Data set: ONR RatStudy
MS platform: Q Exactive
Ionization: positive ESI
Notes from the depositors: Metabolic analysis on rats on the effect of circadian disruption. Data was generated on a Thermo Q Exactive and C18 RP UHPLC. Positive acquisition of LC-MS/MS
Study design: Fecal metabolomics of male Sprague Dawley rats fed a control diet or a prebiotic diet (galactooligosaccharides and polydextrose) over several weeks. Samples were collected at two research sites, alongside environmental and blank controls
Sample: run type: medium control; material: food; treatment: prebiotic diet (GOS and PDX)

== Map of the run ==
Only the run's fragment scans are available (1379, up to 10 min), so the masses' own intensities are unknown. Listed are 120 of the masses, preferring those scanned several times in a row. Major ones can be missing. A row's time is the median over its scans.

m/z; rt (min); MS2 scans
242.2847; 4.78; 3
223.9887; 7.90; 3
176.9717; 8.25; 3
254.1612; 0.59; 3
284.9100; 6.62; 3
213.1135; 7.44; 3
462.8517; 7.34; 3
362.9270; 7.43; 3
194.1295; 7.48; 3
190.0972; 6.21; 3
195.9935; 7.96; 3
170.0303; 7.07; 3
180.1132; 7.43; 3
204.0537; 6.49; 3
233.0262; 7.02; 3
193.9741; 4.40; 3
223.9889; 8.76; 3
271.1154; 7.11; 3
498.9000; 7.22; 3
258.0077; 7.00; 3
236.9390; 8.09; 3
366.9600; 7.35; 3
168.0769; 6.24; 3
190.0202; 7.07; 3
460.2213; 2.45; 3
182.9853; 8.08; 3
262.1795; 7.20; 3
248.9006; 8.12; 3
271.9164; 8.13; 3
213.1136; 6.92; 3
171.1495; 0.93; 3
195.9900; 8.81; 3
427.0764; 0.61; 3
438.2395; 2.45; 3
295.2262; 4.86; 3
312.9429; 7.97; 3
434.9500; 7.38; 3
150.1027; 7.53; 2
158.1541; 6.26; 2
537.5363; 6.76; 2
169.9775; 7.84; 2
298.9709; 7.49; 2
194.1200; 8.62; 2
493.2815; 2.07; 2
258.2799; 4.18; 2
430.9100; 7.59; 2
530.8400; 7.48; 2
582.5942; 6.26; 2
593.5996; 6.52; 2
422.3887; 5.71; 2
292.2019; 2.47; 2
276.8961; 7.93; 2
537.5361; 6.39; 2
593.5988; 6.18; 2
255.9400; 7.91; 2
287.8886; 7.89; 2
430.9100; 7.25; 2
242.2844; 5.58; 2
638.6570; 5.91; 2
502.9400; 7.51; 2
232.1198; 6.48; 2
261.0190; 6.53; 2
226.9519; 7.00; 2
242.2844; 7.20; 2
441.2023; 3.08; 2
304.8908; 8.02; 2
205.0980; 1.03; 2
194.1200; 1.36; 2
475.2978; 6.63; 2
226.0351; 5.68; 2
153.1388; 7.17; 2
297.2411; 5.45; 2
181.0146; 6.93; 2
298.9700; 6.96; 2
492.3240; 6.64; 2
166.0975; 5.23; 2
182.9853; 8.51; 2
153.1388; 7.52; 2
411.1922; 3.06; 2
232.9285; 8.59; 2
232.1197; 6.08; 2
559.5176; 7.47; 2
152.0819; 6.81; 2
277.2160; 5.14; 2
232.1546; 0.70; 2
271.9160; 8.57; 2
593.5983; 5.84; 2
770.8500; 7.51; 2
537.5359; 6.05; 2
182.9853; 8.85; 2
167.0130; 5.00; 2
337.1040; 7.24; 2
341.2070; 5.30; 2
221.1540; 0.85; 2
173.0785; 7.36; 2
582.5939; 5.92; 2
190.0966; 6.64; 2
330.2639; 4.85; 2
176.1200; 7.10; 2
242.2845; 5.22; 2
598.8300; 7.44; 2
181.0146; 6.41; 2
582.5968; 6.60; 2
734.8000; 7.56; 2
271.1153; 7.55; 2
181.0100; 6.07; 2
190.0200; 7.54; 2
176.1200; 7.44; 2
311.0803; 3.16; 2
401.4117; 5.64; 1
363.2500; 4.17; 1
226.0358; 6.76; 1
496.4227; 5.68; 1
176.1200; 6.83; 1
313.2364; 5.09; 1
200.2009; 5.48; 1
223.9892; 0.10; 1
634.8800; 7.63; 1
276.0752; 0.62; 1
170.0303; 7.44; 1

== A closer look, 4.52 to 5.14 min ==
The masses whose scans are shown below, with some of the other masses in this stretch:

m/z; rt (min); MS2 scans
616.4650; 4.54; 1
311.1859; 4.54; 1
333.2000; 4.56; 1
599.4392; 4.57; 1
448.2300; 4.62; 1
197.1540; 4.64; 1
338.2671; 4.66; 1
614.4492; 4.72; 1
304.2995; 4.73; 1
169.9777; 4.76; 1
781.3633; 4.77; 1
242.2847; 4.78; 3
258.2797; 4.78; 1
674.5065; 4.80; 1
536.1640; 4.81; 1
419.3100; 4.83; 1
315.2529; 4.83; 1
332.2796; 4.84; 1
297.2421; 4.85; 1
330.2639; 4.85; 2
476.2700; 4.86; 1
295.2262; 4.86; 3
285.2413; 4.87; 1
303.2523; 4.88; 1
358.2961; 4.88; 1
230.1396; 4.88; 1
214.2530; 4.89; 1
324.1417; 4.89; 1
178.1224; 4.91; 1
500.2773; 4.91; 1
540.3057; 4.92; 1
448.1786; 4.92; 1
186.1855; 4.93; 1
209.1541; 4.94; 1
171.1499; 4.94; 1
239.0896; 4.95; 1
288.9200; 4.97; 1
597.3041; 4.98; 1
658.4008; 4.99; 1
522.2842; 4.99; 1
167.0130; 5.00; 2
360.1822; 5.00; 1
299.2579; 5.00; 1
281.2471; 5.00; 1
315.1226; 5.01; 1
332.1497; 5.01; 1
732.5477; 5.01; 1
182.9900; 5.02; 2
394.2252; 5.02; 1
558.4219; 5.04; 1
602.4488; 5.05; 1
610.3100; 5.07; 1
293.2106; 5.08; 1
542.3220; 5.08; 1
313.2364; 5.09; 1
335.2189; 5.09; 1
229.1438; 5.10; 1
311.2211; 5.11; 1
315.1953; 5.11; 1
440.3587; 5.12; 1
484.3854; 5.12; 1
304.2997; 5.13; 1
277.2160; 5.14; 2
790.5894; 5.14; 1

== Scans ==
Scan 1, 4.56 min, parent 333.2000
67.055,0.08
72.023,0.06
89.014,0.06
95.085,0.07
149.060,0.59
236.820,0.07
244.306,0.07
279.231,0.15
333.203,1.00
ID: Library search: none. Formula: undetermined. By mass alone: 95.085 C7H11+, 67.055 C5H7+.

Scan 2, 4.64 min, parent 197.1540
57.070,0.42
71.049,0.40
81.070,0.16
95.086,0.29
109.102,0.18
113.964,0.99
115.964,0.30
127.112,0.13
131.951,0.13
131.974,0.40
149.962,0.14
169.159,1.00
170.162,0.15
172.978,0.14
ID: [M+H-H2O]+ of C12H22O3; best candidate, uncertain: 5-oxododecanoic Acid, CCCCCCCC(=O)CCCC(=O)O. (p = 0.51).
Possible structures for C12H22O3 [M+H-H2O]+ (probability):
  5-oxododecanoic Acid, CCCCCCCC(=O)CCCC(=O)O: 51%
  CCCCCCCC(=O)OCC=CCO (in silico): 4%
  something else: 45%
Assigned peaks:
  m/z 169.159 C11H21O+ loss of CO
  m/z 127.112 C8H15O+ loss of C4H6O
  m/z 109.102 C8H13+ loss of C4H8O2
  m/z 95.086 C7H11+
  m/z 81.070 C6H9+
  m/z 71.049 C4H7O+
  m/z 57.070 C4H9+

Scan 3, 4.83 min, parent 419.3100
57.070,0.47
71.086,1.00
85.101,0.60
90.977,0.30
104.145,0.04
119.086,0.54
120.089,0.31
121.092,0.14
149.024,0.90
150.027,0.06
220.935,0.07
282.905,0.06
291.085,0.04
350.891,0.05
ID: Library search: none. Formula: undetermined. By mass alone: 119.086 C9H11+, 85.101 C6H13+, 71.086 C5H11+, 57.070 C4H9+.

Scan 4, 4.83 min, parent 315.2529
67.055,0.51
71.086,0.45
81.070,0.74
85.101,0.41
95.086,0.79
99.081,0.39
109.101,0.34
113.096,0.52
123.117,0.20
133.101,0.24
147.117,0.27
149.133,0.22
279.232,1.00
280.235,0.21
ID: C18H35O4+; most likely C18H34O4 as [M+H]+. No structure assigned. (p = 0.93). Class: Fatty Acyls.
Assigned peaks:
  m/z 279.232 C18H31O2+ loss of 2 H2O
  m/z 149.133 C11H17+
  m/z 147.117 C11H15+
  m/z 133.101 C10H13+
  m/z 123.117 C9H15+
  m/z 113.096 C7H13O+
  m/z 109.101 C8H13+
  m/z 99.081 C6H11O+
  m/z 95.086 C7H11+
  m/z 85.101 C6H13+
  m/z 81.070 C6H9+
  m/z 71.086 C5H11+
  m/z 67.055 C5H7+

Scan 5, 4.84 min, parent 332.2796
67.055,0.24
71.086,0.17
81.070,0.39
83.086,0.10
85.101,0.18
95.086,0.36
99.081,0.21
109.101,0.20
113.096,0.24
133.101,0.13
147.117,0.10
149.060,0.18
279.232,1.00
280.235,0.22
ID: Elutes with scan 4, and the two masses fit one molecule, C18H34O4, as [M+H]+ there and [M+NH4]+ here. That would make the ion C18H38NO4+.
Assigned peaks:
  m/z 279.232 C18H31O2+ loss of 2 H2O + NH3
  m/z 147.117 C11H15+
  m/z 133.101 C10H13+
  m/z 113.096 C7H13O+
  m/z 109.101 C8H13+
  m/z 99.081 C6H11O+
  m/z 95.086 C7H11+
  m/z 85.101 C6H13+
  m/z 83.086 C6H11+
  m/z 81.070 C6H9+
  m/z 71.086 C5H11+
  m/z 67.055 C5H7+

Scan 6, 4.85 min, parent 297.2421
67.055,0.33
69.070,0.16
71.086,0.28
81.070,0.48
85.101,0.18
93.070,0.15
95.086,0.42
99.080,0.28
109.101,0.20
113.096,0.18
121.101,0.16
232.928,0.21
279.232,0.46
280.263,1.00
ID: Appears at about the same time as scan 4, and together they fit one molecule, C18H34O4, as [M+H]+ there and [M+H-H2O]+ here. That would make the ion C18H33O3+.
Assigned peaks:
  m/z 279.232 C18H31O2+ loss of H2O
  m/z 121.101 C9H13+
  m/z 113.096 C7H13O+
  m/z 109.101 C8H13+
  m/z 99.080 C6H11O+
  m/z 95.086 C7H11+
  m/z 93.070 C7H9+
  m/z 85.101 C6H13+
  m/z 81.070 C6H9+
  m/z 71.086 C5H11+
  m/z 69.070 C5H9+
  m/z 67.055 C5H7+

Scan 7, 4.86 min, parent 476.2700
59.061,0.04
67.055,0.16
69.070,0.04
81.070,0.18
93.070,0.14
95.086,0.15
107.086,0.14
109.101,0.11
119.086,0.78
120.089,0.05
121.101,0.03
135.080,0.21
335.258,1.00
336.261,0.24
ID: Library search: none. Formula: undetermined. By mass alone: 119.086 C9H11+, 109.101 C8H13+, 107.086 C8H11+, 95.086 C7H11+, 93.070 C7H9+, 81.070 C6H9+, 67.055 C5H7+.

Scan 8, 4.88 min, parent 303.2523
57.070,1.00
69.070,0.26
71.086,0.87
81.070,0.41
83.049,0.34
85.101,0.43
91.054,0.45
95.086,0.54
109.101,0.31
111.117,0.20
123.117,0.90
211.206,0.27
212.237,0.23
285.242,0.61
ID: A weak lead: MG 14:0, C17H34O4, [M+H]+. (p = 0.51).
Assigned peaks:
  m/z 285.242 C17H33O3+ loss of H2O
  m/z 211.206 C14H27O+ loss of C3H8O3
  m/z 123.117 C9H15+
  m/z 111.117 C8H15+
  m/z 109.101 C8H13+
  m/z 95.086 C7H11+
  m/z 91.054 C7H7+
  m/z 85.101 C6H13+
  m/z 83.049 C5H7O+
  m/z 81.070 C6H9+
  m/z 71.086 C5H11+
  m/z 69.070 C5H9+
  m/z 57.070 C4H9+

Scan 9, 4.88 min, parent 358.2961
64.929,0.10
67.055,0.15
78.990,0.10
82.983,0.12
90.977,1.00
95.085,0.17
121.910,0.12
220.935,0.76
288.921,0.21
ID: Tentative composition C20H40NO4+. A better scan would help confirm this. Some main peaks are unassigned, so the spectrum may be mixed.

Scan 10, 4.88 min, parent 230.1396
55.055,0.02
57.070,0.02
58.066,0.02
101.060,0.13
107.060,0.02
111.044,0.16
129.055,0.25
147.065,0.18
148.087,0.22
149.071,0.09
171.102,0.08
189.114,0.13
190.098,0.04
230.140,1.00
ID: Tentative composition C11H20NO4+. (p = 0.75).
Assigned peaks:
  m/z 230.140 C11H20NO4+ (precursor)
  m/z 171.102 C9H15O3+ loss of C2H5NO
  m/z 147.065 C6H11O4+ loss of C5H9N
  m/z 129.055 C6H9O3+
  m/z 111.044 C6H7O2+
  m/z 101.060 C5H9O2+
  m/z 58.066 C3H8N+
  m/z 57.070 C4H9+
  m/z 55.055 C4H7+

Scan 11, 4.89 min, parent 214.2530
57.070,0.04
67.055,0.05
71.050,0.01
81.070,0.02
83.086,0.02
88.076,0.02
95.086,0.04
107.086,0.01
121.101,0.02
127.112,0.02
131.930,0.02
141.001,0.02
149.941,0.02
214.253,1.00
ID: Ion formula C14H32N+; adduct and structure open.

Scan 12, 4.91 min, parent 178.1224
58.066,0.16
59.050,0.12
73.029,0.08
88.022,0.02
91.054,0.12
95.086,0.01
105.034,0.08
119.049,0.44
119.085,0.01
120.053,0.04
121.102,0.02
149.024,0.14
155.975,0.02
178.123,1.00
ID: [M]+ of C11H16NO; best candidate, uncertain: trimethyl(phenacyl)azanium, C[N+](C)(C)CC(=O)c1ccccc1. (p = 0.60).
Possible structures for C11H16NO [M]+ (probability):
  trimethyl(phenacyl)azanium, C[N+](C)(C)CC(=O)c1ccccc1: 60%
  something else: 40%
Assigned peaks:
  m/z 178.123 C11H16NO+ (precursor)
  m/z 119.049 C8H7O+ loss of C3H9N
  m/z 105.034 C7H5O+ loss of C4H11N
  m/z 91.054 C7H7+ loss of C4H9NO
  m/z 59.050 C3H7O+
  m/z 58.066 C3H8N+

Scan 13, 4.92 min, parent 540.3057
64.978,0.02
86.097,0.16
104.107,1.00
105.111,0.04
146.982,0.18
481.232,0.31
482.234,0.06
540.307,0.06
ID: C26H48NNaO7P+; most likely C26H48NO7P as [M+Na]+. No structure assigned. (p = 0.99). Class: Glycerophospholipids.
Assigned peaks:
  m/z 540.307 C26H48NNaO7P+ (precursor)
  m/z 481.232 C23H39NaO7P+ loss of C3H9N
  m/z 146.982 C2H5NaO4P+
  m/z 104.107 C5H14NO+
  m/z 86.097 C5H12N+

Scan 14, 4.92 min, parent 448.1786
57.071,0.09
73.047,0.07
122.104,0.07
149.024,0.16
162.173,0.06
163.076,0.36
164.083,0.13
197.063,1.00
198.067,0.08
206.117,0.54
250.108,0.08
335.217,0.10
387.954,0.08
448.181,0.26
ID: C23H30NO6S+; most likely C23H29NO6S as [M+H]+. No structure assigned. A better scan would help confirm this. (p = 0.71).
Assigned peaks:
  m/z 448.181 C23H30NO6S+ (precursor)
  m/z 250.108 C13H16NO4+
  m/z 206.117 C12H16NO2+
  m/z 197.063 C10H13O2S+
  m/z 164.083 C10H12O2+•
  m/z 163.076 C10H11O2+
  m/z 149.024 C8H5O3+
  m/z 57.071 C4H9+

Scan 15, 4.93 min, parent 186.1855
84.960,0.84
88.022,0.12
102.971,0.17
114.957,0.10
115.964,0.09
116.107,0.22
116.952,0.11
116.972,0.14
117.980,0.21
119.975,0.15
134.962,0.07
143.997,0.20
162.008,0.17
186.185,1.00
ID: C11H24NO+; most likely C11H23NO as [M+H]+. No structure assigned. Some main peaks are unassigned, so the spectrum may be mixed.

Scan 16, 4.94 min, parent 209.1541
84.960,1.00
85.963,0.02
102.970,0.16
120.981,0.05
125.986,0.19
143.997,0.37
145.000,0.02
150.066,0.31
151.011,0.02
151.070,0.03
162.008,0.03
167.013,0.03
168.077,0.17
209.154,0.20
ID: Tentative composition C13H21O2+. This spectrum alone may not be enough to confirm it. Some main peaks are unassigned, so the spectrum may be mixed.

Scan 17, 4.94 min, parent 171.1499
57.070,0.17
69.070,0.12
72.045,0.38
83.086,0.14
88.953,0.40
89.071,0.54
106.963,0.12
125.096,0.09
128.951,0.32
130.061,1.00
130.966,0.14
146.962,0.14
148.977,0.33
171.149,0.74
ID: C9H19N2O+; most likely C9H18N2O as [M+H]+. No structure assigned.

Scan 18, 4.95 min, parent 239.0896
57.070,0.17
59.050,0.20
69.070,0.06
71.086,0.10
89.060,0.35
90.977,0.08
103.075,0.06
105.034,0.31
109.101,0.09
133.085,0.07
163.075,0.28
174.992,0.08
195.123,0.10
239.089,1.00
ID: C10H16NaO5+; most likely C10H16O5 as [M+Na]+. No structure assigned. This ion alone may not settle the call. (p = 0.74).
Assigned peaks:
  m/z 239.089 C10H16NaO5+ (precursor)
  m/z 163.075 C10H11O2+
  m/z 133.085 C6H13O3+
  m/z 109.101 C8H13+
  m/z 105.034 C7H5O+
  m/z 103.075 C5H11O2+
  m/z 89.060 C4H9O2+
  m/z 71.086 C5H11+
  m/z 69.070 C5H9+
  m/z 59.050 C3H7O+
  m/z 57.070 C4H9+

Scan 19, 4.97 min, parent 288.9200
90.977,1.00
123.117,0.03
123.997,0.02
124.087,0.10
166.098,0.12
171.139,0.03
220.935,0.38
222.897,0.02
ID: Likely inorganic or metal-containing ion. (p = 0.80)

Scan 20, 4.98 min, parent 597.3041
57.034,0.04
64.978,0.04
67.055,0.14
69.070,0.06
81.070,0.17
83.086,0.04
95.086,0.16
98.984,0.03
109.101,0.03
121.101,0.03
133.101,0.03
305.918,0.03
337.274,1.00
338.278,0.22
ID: A weak lead: LPI 18:2, C27H49O12P, [M+H]+. (p = 0.63).
Assigned peaks:
  m/z 337.274 C21H37O3+
  m/z 95.086 C7H11+
  m/z 81.070 C6H9+
  m/z 69.070 C5H9+
  m/z 67.055 C5H7+
  m/z 57.034 C3H5O+

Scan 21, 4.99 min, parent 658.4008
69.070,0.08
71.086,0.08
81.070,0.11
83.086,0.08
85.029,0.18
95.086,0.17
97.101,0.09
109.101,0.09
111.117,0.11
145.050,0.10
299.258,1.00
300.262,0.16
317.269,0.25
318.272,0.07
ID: Tentative composition C30H60NO14+.
Assigned peaks:
  m/z 317.269 C18H37O4+
  m/z 299.258 C18H35O3+
  m/z 145.050 C6H9O4+
  m/z 111.117 C8H15+
  m/z 109.101 C8H13+
  m/z 97.101 C7H13+
  m/z 95.086 C7H11+
  m/z 85.029 C4H5O2+
  m/z 83.086 C6H11+
  m/z 81.070 C6H9+
  m/z 71.086 C5H11+
  m/z 69.070 C5H9+

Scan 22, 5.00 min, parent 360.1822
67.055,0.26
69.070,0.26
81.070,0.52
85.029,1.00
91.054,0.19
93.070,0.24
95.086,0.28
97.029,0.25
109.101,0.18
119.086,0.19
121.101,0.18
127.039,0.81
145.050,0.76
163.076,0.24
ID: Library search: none. Candidate ion formulas, none certain: C20H26NO5+, score 0.43. By mass alone: 127.039 C6H7O3+, 121.101 C9H13+, 119.086 C9H11+, 109.101 C8H13+, 97.029 C5H5O2+, 95.086 C7H11+, 93.070 C7H9+, 91.054 C7H7+, 85.029 C4H5O2+, 81.070 C6H9+, 69.070 C5H9+, 67.055 C5H7+.

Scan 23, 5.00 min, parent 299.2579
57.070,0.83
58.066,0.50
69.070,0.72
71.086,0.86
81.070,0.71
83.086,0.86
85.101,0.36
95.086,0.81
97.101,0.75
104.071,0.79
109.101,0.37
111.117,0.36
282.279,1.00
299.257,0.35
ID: Ion formula C18H35O3+; adduct and structure open. (p = 0.99). Class: Glycerolipids.
Assigned peaks:
  m/z 299.257 C18H35O3+ (precursor)
  m/z 111.117 C8H15+
  m/z 109.101 C8H13+
  m/z 97.101 C7H13+
  m/z 95.086 C7H11+
  m/z 85.101 C6H13+
  m/z 83.086 C6H11+
  m/z 81.070 C6H9+
  m/z 71.086 C5H11+
  m/z 69.070 C5H9+
  m/z 57.070 C4H9+

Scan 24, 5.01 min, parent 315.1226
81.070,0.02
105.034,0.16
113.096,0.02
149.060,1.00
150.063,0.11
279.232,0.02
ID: [M+H]+ of C18H18O5; best candidate, uncertain: Diethylene glycol dibenzoate, O=C(OCCOCCOC(=O)c1ccccc1)c1ccccc1. (p = 0.60).
Possible structures for C18H18O5 [M+H]+ (probability):
  Diethylene glycol dibenzoate, O=C(OCCOCCOC(=O)c1ccccc1)c1ccccc1: 60%
  something else: 40%
Assigned peaks:
  m/z 149.060 C9H9O2+
  m/z 105.034 C7H5O+

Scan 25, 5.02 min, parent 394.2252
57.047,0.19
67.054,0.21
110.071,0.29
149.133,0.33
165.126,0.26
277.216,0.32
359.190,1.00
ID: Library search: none. Candidate ion formulas, none certain: C21H33ClN3O2+, score 0.08. By mass alone: 149.133 C11H17+, 110.071 C5H8N3+, 67.054 C5H7+.

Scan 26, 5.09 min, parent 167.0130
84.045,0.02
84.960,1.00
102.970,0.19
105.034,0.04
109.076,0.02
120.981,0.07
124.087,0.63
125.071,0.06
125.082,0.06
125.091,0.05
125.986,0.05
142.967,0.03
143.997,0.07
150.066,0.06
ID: Probably not a sample metabolite as such: calcium adduct ion, CaC5H7N2O2+. (p = 0.89)

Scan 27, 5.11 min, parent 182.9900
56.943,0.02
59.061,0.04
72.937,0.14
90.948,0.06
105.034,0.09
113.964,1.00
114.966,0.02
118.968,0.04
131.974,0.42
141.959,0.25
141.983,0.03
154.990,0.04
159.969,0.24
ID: Likely inorganic or metal-containing ion. (p = 0.80)

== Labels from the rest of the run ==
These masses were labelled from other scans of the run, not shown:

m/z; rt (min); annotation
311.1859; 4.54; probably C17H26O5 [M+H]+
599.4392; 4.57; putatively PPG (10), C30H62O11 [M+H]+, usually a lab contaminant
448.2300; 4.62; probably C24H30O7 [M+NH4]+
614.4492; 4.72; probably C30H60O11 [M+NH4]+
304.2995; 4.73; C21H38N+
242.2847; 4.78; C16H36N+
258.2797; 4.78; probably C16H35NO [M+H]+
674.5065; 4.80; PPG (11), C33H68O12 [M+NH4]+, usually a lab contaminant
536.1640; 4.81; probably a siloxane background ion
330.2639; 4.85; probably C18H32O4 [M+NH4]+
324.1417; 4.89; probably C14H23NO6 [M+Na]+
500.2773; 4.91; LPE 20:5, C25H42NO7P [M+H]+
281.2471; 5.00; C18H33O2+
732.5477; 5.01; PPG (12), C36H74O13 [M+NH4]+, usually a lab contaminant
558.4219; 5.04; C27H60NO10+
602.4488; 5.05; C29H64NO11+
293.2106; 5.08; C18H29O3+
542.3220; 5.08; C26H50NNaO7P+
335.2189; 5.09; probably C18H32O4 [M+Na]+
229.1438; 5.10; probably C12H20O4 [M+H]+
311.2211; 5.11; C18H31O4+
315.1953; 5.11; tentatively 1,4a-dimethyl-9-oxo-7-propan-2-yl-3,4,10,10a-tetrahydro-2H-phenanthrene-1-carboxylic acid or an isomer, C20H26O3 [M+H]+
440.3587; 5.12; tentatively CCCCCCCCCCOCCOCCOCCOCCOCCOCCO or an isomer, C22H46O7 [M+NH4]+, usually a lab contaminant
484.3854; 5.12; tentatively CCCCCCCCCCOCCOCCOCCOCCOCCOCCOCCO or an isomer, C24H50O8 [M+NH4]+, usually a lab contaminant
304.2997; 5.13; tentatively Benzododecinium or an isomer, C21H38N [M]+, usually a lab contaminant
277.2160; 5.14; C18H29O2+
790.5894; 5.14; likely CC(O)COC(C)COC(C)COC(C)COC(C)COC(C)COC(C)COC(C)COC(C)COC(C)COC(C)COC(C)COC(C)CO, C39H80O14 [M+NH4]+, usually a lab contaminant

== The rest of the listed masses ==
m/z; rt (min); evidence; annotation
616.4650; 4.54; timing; probably [M+NH4]+ of the molecule that gives 599.4392 (putatively PPG (10)), usually a lab contaminant
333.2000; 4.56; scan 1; unknown
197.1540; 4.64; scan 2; tentatively 5-oxododecanoic Acid, C12H22O3 [M+H-H2O]+
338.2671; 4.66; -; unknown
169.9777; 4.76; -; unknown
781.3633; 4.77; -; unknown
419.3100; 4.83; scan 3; unknown
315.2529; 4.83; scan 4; probably C18H34O4 [M+H]+
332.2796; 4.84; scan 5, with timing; probably [M+NH4]+ of the molecule that gives 315.2529 (C18H34O4)
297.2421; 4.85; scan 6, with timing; probably [M+H-H2O]+ of the molecule that gives 315.2529 (C18H34O4)
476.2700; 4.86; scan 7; unknown
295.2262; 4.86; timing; probably [M+H-H2O]+ of the molecule that gives 330.2639 (C18H32O4)
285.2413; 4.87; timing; probably [M+H-H2O]+ of the molecule that gives 303.2523 (tentatively MG 14:0)
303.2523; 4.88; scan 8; tentatively MG 14:0, C17H34O4 [M+H]+
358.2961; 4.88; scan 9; tentatively C20H40NO4+ (the spectrum may be mixed)
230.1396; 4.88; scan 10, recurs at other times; tentatively C11H20NO4+ (perhaps background, or a peak's tail)
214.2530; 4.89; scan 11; probably C14H32N+
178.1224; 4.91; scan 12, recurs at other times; tentatively trimethyl(phenacyl)azanium, C11H16NO [M]+ (perhaps background, or a peak's tail)
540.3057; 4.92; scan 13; probably C26H48NO7P [M+Na]+
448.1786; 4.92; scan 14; probably C23H29NO6S [M+H]+
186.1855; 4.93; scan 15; probably C11H23NO [M+H]+ (the spectrum may be mixed)
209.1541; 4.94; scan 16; tentatively C13H21O2+ (the spectrum may be mixed)
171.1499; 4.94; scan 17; probably C9H18N2O [M+H]+
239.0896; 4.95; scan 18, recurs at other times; probably C10H16O5 [M+Na]+ (perhaps background, or a peak's tail)
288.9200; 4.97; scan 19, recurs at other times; probably an inorganic or metal-containing ion (perhaps background, or a peak's tail)
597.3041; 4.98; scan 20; tentatively LPI 18:2, C27H49O12P [M+H]+
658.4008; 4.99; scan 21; tentatively C30H60NO14+
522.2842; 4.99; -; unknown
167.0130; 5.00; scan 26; probably a calcium adduct ion
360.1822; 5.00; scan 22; unknown
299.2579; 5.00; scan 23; C18H35O3+
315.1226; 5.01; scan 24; tentatively Diethylene glycol dibenzoate, C18H18O5 [M+H]+, usually a lab contaminant
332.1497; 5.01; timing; probably [M+NH4]+ of the molecule that gives 315.1226 (tentatively Diethylene glycol dibenzoate), usually a lab contaminant
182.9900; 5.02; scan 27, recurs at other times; probably an inorganic or metal-containing ion (perhaps background, or a peak's tail)
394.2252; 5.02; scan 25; unknown
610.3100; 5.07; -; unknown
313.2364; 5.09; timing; probably [M+H]+ of the molecule that gives 335.2189 (C18H32O4)

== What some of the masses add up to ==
- At 4.57 min, 2 masses probably come from one molecule, putatively PPG (10) (C30H62O11), usually a lab contaminant: 599.4392 [M+H]+ and 616.4650 [M+NH4]+.
- At 4.83 min, 3 masses probably come from one molecule, C18H34O4: 315.2529 [M+H]+, 332.2796 [M+NH4]+ and 297.2421 [M+H-H2O]+.
- At 4.85 min, 2 masses probably come from one molecule, C18H32O4: 330.2639 [M+NH4]+ and 295.2262 [M+H-H2O]+.
- At 4.88 min, 2 masses probably come from one molecule, tentatively MG 14:0 (C17H34O4): 303.2523 [M+H]+ and 285.2413 [M+H-H2O]+.
- At 5.01 min, 2 masses probably come from one molecule, tentatively Diethylene glycol dibenzoate (C18H18O5), usually a lab contaminant: 315.1226 [M+H]+ and 332.1497 [M+NH4]+.
- At 5.09 min, 2 masses probably come from one molecule, C18H32O4: 335.2189 [M+Na]+ and 313.2364 [M+H]+.